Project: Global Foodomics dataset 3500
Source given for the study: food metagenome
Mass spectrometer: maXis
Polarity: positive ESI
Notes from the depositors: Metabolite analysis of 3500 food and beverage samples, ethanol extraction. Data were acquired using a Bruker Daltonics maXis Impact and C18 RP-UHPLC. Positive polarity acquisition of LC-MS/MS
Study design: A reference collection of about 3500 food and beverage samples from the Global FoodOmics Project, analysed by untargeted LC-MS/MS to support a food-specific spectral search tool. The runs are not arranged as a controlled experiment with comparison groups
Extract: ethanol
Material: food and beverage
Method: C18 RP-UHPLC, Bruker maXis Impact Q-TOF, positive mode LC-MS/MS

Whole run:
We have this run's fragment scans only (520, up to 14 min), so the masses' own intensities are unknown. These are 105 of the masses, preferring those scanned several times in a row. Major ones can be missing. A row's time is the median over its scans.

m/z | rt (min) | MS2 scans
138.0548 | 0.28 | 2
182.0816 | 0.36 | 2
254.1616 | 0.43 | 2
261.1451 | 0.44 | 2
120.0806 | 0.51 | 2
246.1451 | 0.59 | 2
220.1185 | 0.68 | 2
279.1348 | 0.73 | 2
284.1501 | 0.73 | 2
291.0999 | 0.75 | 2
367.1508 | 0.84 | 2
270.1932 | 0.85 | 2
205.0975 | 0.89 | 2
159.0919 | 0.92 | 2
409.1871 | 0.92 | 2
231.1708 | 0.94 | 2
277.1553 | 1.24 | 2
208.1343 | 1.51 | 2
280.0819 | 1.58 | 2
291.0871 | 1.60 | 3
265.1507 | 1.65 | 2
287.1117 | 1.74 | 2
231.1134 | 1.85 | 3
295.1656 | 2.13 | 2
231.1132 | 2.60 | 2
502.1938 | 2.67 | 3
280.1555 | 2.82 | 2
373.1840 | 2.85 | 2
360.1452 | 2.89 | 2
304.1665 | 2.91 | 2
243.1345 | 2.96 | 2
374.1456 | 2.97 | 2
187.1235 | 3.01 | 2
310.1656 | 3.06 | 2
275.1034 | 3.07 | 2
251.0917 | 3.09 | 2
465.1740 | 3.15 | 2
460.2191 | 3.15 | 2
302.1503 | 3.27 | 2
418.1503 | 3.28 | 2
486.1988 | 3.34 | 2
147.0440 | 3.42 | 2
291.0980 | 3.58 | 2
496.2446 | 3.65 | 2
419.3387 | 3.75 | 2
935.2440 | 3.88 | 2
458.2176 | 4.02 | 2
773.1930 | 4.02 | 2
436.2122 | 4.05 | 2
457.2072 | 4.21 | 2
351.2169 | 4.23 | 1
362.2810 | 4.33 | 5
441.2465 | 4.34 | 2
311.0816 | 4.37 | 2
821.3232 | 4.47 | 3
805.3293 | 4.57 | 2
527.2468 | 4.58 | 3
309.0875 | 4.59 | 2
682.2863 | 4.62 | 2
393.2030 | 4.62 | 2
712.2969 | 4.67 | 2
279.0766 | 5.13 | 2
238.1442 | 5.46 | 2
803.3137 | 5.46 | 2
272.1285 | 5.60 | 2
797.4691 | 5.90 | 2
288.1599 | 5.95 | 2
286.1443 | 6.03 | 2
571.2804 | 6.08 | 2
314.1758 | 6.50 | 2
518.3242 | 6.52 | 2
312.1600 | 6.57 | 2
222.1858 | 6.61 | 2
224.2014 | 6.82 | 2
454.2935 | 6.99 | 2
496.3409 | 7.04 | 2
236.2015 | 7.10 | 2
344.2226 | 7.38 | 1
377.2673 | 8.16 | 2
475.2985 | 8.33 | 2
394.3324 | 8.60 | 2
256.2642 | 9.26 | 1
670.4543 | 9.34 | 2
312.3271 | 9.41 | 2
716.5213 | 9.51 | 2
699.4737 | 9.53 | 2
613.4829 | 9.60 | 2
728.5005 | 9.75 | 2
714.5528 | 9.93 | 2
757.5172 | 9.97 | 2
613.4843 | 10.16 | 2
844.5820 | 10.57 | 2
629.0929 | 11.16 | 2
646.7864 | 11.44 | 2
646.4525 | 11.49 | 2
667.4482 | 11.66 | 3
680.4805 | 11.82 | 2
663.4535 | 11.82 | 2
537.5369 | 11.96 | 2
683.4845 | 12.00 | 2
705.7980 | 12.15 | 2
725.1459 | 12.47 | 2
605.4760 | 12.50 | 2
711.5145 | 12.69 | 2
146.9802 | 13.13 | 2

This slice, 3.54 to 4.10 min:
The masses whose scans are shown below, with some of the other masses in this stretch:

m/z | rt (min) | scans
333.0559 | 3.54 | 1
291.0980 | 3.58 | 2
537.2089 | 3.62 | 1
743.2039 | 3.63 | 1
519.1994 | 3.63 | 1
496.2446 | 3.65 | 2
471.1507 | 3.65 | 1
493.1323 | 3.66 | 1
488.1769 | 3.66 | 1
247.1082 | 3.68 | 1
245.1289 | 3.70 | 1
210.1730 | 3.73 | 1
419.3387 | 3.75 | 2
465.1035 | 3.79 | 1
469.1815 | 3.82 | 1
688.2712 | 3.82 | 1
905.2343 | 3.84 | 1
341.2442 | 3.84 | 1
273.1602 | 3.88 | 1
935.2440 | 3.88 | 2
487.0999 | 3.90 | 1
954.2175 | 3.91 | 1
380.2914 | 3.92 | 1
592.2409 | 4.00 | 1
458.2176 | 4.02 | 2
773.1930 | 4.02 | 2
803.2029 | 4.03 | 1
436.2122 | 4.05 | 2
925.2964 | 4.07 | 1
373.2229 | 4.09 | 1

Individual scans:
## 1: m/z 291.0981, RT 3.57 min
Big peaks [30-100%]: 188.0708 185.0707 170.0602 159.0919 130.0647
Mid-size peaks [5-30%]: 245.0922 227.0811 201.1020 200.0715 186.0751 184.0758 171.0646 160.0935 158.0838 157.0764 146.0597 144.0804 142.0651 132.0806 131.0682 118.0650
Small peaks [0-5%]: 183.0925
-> [M+H]+ of C14H14N2O5; best candidate, uncertain: Malonyltryptophan, O=C(O)CC(=O)NC(Cc1c[nH]c2ccccc12)C(=O)O.
Possible structures for C14H14N2O5 [M+H]+ (probability): Malonyltryptophan, O=C(O)CC(=O)NC(Cc1c[nH]c2ccccc12)C(=O)O, p=67%; none of these, p=33%
Peak formulas, by exact mass: m/z 245.0922 C13H13N2O3+ (CH2O2 lost); m/z 227.0811 C13H11N2O2+ (CH2O2 + H2O lost); m/z 201.1020 C12H13N2O+ (C2H2O4 lost); m/z 200.0715 C12H10NO2+ (C2H5NO3 lost); m/z 188.0708 C11H10NO2+ (C3H5NO3 lost); m/z 185.0707 C11H9N2O+ (C3H6O4 lost); m/z 184.0758 C12H10NO+ (C2H5NO4 lost); m/z 183.0925 C12H11N2+ (C2H4O5 lost); m/z 170.0602 C11H8NO+ (C3H7NO4 lost); m/z 159.0919 C10H11N2+ (C4H4O5 lost); m/z 157.0764 C10H9N2+ (C4H6O5 lost); m/z 146.0597 C9H8NO+ (C5H7NO4 lost); m/z 144.0804 C10H10N+ (C4H5NO5 lost); m/z 142.0651 C10H8N+ (C4H7NO5 lost); m/z 132.0806 C9H10N+ (C5H5NO5 lost); m/z 130.0647 C9H8N+ (C5H7NO5 lost); m/z 118.0650 C8H8N+ (C6H7NO5 lost)

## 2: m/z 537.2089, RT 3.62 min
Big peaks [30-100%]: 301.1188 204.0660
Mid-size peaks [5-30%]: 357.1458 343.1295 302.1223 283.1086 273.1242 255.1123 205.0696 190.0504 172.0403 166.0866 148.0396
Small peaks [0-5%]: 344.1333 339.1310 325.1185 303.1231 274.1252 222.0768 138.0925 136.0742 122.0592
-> Ion formula probably C25H33N2O11+.
Peak formulas, by exact mass: m/z 357.1458 C19H21N2O5+ (C6H12O6 lost); m/z 343.1295 C18H19N2O5+ (C7H14O6 lost); m/z 325.1185 C18H17N2O4+; m/z 301.1188 C16H17N2O4+; m/z 283.1086 C16H15N2O3+; m/z 273.1242 C15H17N2O3+; m/z 255.1123 C15H15N2O2+; m/z 204.0660 C11H10NO3+; m/z 190.0504 C10H8NO3+; m/z 166.0866 C9H12NO2+; m/z 148.0396 C8H6NO2+

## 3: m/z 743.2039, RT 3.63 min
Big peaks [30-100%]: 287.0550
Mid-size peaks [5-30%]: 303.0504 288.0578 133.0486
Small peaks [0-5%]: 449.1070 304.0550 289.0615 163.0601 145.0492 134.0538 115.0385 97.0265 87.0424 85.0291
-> Ion formula C32H39O20+; adduct and structure open. Likely class: Flavonoids.
Peak formulas, by exact mass: m/z 303.0504 C15H11O7+; m/z 287.0550 C15H11O6+; m/z 145.0492 C6H9O4+; m/z 133.0486 C5H9O4+; m/z 115.0385 C5H7O3+

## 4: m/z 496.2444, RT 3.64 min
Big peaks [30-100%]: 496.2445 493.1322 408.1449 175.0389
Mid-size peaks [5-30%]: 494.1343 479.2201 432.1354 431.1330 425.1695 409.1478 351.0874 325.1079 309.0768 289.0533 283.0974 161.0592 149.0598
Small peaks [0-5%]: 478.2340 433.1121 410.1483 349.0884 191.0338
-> Ion C27H34N3O6+, likely [M+H]+ of C27H33N3O6; structure open.
Peak formulas, by exact mass: m/z 496.2445 C27H34N3O6+ (precursor); m/z 478.2340 C27H32N3O5+ (H2O lost); m/z 425.1695 C23H25N2O6+ (C4H9N lost); m/z 408.1449 C23H22NO6+ (C4H12N2 lost); m/z 351.0874 C20H15O6+ (C7H19N3 lost); m/z 325.1079 C19H17O5+ (C8H17N3O lost); m/z 309.0768 C18H13O5+ (C9H21N3O lost); m/z 283.0974 C17H15O4+; m/z 191.0338 C10H7O4+; m/z 175.0389 C10H7O3+; m/z 161.0592 C10H9O2+; m/z 149.0598 C9H9O2+

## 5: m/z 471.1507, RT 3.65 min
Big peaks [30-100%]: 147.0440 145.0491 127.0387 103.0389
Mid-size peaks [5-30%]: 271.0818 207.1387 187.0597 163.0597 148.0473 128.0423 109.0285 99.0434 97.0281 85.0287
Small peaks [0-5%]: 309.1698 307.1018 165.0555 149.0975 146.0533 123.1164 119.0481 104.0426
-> Ion C21H27O12+, likely [M+H]+ of C21H26O12; structure open. Likely class: Saccharolipids.
Possible structures for C21H26O12 [M+H]+ (probability): CC(O)(CC(=O)O)CC(=O)OCC1OC(Oc2ccc(C=CC(=O)O)cc2)C(O)C(O)C1O (in silico), p=10%; CC(O)(CC(=O)O)CC(=O)OCC1OC(OC(=O)C=Cc2ccc(O)cc2)C(O)C(O)C1O (in silico), p=6%; none of these, p=84%
Peak formulas, by exact mass: m/z 271.0818 C12H15O7+; m/z 207.1387 C13H19O2+; m/z 187.0597 C8H11O5+; m/z 163.0597 C6H11O5+; m/z 147.0440 C9H7O2+; m/z 145.0491 C6H9O4+; m/z 127.0387 C6H7O3+; m/z 123.1164 C9H15+; m/z 109.0285 C6H5O2+; m/z 103.0389 C4H7O3+; m/z 99.0434 C5H7O2+; m/z 97.0281 C5H5O2+; m/z 85.0287 C4H5O2+

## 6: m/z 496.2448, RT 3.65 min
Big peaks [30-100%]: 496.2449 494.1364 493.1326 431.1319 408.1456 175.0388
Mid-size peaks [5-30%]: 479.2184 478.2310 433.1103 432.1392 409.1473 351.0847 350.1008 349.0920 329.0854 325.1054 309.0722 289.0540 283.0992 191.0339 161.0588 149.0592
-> Ion C27H34N3O6+, likely [M+H]+ of C27H33N3O6; structure open.

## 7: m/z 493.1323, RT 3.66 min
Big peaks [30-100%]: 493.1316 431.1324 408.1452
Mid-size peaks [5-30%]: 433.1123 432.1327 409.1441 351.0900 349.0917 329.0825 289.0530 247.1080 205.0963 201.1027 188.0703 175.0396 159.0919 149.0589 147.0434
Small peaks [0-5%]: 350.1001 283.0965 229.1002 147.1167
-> Comes out with scan 5, and together they fit one molecule, C21H26O12, as [M+H]+ there and [M+Na]+ here. The ion is then C21H26NaO12+.

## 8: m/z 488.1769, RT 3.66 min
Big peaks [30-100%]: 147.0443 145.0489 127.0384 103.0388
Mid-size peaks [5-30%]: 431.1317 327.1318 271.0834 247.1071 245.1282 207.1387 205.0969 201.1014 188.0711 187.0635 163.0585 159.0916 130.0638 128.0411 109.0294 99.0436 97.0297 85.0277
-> Elutes with scan 5, and the two masses fit one molecule, C21H26O12, as [M+H]+ there and [M+NH4]+ here. The ion is then C21H30NO12+.
Peak formulas, by exact mass: m/z 207.1387 C13H19O2+; m/z 188.0711 C11H10NO2+; m/z 147.0443 C9H7O2+; m/z 145.0489 C6H9O4+; m/z 127.0384 C6H7O3+; m/z 103.0388 C4H7O3+; m/z 99.0436 C5H7O2+; m/z 85.0277 C4H5O2+

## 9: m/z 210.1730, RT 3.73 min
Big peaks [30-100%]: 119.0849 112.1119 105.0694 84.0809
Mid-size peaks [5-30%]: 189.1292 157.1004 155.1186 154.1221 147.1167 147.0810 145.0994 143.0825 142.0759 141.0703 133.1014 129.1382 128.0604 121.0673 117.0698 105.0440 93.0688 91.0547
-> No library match. No formula scored well.

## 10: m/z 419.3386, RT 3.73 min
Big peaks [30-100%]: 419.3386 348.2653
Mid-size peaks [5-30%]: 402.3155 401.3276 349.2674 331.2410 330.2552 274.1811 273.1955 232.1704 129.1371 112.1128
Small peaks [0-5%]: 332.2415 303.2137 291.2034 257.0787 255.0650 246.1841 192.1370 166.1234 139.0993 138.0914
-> Ion C24H43N4O2+, likely [M+H]+ of C24H42N4O2; structure open.
Peak formulas, by exact mass: m/z 419.3386 C24H43N4O2+ (precursor); m/z 401.3276 C24H41N4O+ (H2O lost); m/z 348.2653 C20H34N3O2+ (C4H9N lost); m/z 274.1811 C17H24NO2+ (C7H19N3 lost); m/z 273.1955 C17H25N2O+ (C7H18N2O lost); m/z 232.1704 C15H22NO+ (C9H21N3O lost); m/z 166.1234 C10H16NO+; m/z 138.0914 C8H12NO+; m/z 112.1128 C7H14N+

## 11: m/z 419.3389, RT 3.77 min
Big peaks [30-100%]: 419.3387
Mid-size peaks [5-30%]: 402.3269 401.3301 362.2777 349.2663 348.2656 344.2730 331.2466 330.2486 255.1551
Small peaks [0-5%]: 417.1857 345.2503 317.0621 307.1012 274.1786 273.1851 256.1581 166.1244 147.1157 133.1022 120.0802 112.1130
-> Ion formula probably C24H43N4O2+. A better scan would help confirm this.

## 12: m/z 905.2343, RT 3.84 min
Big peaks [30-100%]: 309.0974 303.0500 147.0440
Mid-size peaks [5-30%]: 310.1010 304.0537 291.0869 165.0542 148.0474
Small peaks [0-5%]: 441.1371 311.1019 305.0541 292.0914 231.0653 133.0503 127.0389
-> Ion formula C41H45O23+; adduct and structure open. Likely class: Flavonoids.
Peak formulas, by exact mass: m/z 309.0974 C15H17O7+; m/z 303.0500 C15H11O7+; m/z 291.0869 C15H15O6+; m/z 165.0542 C9H9O3+; m/z 147.0440 C9H7O2+

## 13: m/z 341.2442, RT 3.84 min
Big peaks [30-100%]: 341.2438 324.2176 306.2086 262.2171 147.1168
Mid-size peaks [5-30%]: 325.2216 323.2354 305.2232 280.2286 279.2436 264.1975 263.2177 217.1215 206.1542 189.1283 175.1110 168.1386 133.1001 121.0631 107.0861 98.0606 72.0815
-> Ion formula probably C18H33N2O4+.
Peak formulas, by exact mass: m/z 341.2438 C18H33N2O4+ (precursor); m/z 324.2176 C18H30NO4+ (NH3 lost); m/z 305.2232 C18H29N2O2+ (2 H2O lost); m/z 279.2436 C17H31N2O+ (CH2O3 lost); m/z 262.2171 C17H28NO+ (CH5NO3 lost); m/z 206.1542 C13H20NO+ (C5H13NO3 lost); m/z 175.1110 C12H15O+; m/z 168.1386 C10H18NO+ (C8H15NO3 lost); m/z 147.1168 C11H15+ (C7H18N2O4 lost); m/z 107.0861 C8H11+; m/z 98.0606 C5H8NO+; m/z 72.0815 C4H10N+

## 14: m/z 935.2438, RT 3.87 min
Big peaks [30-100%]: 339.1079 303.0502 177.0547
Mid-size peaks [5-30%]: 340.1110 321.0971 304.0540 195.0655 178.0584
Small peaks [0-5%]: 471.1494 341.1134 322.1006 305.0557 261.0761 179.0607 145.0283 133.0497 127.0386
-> Tentatively COc1cc(C=CC(=O)OCC2OC(OC3C(Oc4c(-c5ccc(O)c(O)c5)oc5cc(OC6OC(CO)C(O)C(O)C6O)cc(O)c5c4=O)OCC(O)C3O)C(O)C(O)C2O)ccc1O or a related isomer (C42H46O24, [M+H]+). Likely class: Flavonoids.
Possible structures for C42H46O24 [M+H]+ (probability): COc1cc(C=CC(=O)OCC2OC(OC3C(Oc4c(-c5ccc(O)c(O)c5)oc5cc(OC6OC(CO)C(O)C(O)C6O)cc(O)c5c4=O)OCC(O)C3O)C(O)C(O)C2O)ccc1O, p=10%; COc1cc(C=CC(=O)OCC2OC(Oc3c(-c4ccc(O)c(O)c4)oc4cc(OC5OC(CO)C(O)C(O)C5O)cc(O)c4c3=O)C(OC3OCC(O)C(O)C3O)C(O)C2O)ccc1O (in silico), p=3%; none of these, p=87%
Peak formulas, by exact mass: m/z 339.1079 C16H19O8+; m/z 321.0971 C16H17O7+; m/z 303.0502 C15H11O7+; m/z 195.0655 C10H11O4+; m/z 177.0547 C10H9O3+

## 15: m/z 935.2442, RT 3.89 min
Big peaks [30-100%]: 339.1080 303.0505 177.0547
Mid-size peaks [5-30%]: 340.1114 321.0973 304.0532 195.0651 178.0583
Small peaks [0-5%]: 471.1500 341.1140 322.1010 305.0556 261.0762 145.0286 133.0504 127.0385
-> Tentatively COc1cc(C=CC(=O)OCC2OC(OC3C(Oc4c(-c5ccc(O)c(O)c5)oc5cc(OC6OC(CO)C(O)C(O)C6O)cc(O)c5c4=O)OCC(O)C3O)C(O)C(O)C2O)ccc1O or a related isomer (C42H46O24, [M+H]+). Likely class: Flavonoids.
Possible structures for C42H46O24 [M+H]+ (probability): COc1cc(C=CC(=O)OCC2OC(OC3C(Oc4c(-c5ccc(O)c(O)c5)oc5cc(OC6OC(CO)C(O)C(O)C6O)cc(O)c5c4=O)OCC(O)C3O)C(O)C(O)C2O)ccc1O, p=10%; COc1cc(C=CC(=O)OCC2OC(Oc3c(-c4ccc(O)c(O)c4)oc4cc(OC5OC(CO)C(O)C(O)C5O)cc(O)c4c3=O)C(OC3OCC(O)C(O)C3O)C(O)C2O)ccc1O (in silico), p=3%; none of these, p=87%
Peak formulas, by exact mass: m/z 339.1080 C16H19O8+; m/z 321.0973 C16H17O7+; m/z 303.0505 C15H11O7+; m/z 195.0651 C10H11O4+; m/z 177.0547 C10H9O3+

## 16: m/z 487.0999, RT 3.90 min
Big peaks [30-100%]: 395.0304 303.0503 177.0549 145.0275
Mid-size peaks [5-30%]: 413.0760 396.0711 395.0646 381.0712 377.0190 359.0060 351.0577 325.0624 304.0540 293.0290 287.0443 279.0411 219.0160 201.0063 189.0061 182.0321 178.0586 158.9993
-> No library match. Formula candidates: C14H25N4O11P2+ 0.61. The first would be C14H24N4O11P2 as [M+H]+. Assuming C14H25N4O11P2+: peaks explained: 396.0711 C12H20N3O8P2+, 303.0503 C7H17N2O7P2+, 287.0443 C8H17O7P2+, 219.0160 C6H8N2O5P+, 201.0063 C6H6N2O4P+, 189.0061 C5H6N2O4P+, 182.0321 C3H9N3O4P+.

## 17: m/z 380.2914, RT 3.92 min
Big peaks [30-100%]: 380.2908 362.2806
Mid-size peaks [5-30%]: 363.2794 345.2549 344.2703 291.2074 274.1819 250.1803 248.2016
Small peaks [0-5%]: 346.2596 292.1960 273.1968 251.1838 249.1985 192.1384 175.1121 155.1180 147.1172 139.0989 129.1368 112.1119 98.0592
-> Ion formula C21H38N3O3+; adduct and structure open.
Peak formulas, by exact mass: m/z 380.2908 C21H38N3O3+ (precursor); m/z 362.2806 C21H36N3O2+ (H2O lost); m/z 345.2549 C21H33N2O2+ (H2O + NH3 lost); m/z 344.2703 C21H34N3O+ (2 H2O lost); m/z 291.2074 C17H27N2O2+ (C4H11NO lost); m/z 250.1803 C15H24NO2+ (C6H14N2O lost); m/z 248.2016 C16H26NO+ (C5H12N2O2 lost); m/z 192.1384 C12H18NO+ (C9H20N2O2 lost); m/z 175.1121 C12H15O+; m/z 147.1172 C11H15+; m/z 112.1119 C7H14N+; m/z 98.0592 C5H8NO+

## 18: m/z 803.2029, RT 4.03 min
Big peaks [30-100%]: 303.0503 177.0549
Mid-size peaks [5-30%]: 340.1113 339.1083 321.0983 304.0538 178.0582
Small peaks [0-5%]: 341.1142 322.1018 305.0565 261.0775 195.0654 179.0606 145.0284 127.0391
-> Ion formula C37H39O20+; adduct and structure open. Likely class: Flavonoids.
Peak formulas, by exact mass: m/z 339.1083 C16H19O8+; m/z 303.0503 C15H11O7+; m/z 177.0549 C10H9O3+; m/z 127.0391 C6H7O3+

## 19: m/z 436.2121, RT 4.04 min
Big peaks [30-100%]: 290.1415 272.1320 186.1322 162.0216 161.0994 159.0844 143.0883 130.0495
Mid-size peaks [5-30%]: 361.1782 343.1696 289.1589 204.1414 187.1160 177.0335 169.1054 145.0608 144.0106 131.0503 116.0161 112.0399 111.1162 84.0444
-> Ion C18H34N3O7S+, likely [M+H]+ of C18H33N3O7S; structure open. Likely class: Carboxylic acids and derivatives.
Peak formulas, by exact mass: m/z 361.1782 C16H29N2O5S+ (C2H5NO2 lost); m/z 343.1696 C16H27N2O4S+ (C2H7NO3 lost); m/z 290.1415 C13H24NO4S+ (C5H10N2O3 lost); m/z 289.1589 C13H25N2O3S+ (C5H9NO4 lost); m/z 272.1320 C13H22NO3S+ (C5H12N2O4 lost); m/z 204.1414 C10H22NOS+; m/z 187.1160 C10H19OS+; m/z 169.1054 C10H17S+; m/z 162.0216 C5H8NO3S+; m/z 161.0994 C8H17OS+; m/z 159.0844 C8H15OS+; m/z 145.0608 C5H9N2O3+; m/z 144.0106 C5H6NO2S+; m/z 143.0883 C8H15S+; m/z 130.0495 C5H8NO3+; m/z 116.0161 C4H6NOS+; m/z 112.0399 C5H6NO2+; m/z 111.1162 C8H15+; m/z 84.0444 C4H6NO+

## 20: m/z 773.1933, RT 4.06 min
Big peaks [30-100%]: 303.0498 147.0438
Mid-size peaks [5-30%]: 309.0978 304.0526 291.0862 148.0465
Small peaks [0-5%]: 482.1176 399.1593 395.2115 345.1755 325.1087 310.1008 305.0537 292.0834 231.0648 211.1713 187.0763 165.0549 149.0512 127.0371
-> Ion formula C36H37O19+; adduct and structure open. Likely class: Flavonoids.
Peak formulas, by exact mass: m/z 309.0978 C15H17O7+; m/z 303.0498 C15H11O7+; m/z 291.0862 C15H15O6+; m/z 165.0549 C9H9O3+; m/z 147.0438 C9H7O2+

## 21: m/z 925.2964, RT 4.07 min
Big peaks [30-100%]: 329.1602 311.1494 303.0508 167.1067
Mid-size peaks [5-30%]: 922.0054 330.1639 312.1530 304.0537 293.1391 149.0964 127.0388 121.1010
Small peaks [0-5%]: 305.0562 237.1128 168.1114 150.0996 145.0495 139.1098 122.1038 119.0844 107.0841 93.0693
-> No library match. No formula scored well. By mass alone: 149.0964 C10H13O+, 127.0388 C6H7O3+, 121.1010 C9H13+.

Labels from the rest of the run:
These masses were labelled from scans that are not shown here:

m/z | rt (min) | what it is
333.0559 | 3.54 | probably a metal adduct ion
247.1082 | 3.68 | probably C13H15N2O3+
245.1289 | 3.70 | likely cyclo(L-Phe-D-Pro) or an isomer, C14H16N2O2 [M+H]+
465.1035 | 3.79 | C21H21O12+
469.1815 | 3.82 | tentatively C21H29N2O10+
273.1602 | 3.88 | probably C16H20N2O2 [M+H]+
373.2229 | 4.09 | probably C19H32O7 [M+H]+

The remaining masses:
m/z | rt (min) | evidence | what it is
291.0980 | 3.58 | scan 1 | tentatively Malonyltryptophan, C14H14N2O5 [M+H]+
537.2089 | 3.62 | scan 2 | tentatively C25H33N2O11+
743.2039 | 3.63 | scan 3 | C32H39O20+
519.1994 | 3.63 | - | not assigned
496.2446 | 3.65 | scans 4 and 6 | probably C27H33N3O6 [M+H]+
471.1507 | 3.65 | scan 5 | probably C21H26O12 [M+H]+
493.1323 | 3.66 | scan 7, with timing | probably [M+Na]+ of the molecule that gives 471.1507 (C21H26O12)
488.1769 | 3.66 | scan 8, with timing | probably [M+NH4]+ of the molecule that gives 471.1507 (C21H26O12)
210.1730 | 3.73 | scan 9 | not assigned
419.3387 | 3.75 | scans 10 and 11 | probably C24H42N4O2 [M+H]+
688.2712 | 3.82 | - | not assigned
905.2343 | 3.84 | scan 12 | C41H45O23+
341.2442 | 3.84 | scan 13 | tentatively C18H33N2O4+
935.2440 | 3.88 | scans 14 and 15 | tentatively COc1cc(C=CC(=O)OCC2OC(OC3C(Oc4c(-c5ccc(O)c(O)c5)oc5cc(OC6OC(CO)C(O)C(O)C6O)cc(O)c5c4=O)OCC(O)C3O)C(O)C(O)C2O)ccc1O or an isomer, C42H46O24 [M+H]+
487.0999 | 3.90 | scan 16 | not assigned
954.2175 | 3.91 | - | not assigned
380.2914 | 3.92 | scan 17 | C21H38N3O3+
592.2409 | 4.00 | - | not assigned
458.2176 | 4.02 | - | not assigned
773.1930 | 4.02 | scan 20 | C36H37O19+
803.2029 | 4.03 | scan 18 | C37H39O20+
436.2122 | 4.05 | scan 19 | probably C18H33N3O7S [M+H]+
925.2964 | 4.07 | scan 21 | not assigned

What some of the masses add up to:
- At 3.65 min, 3 masses probably come from one molecule, C21H26O12: 471.1507 [M+H]+, 493.1323 [M+Na]+ and 488.1769 [M+NH4]+.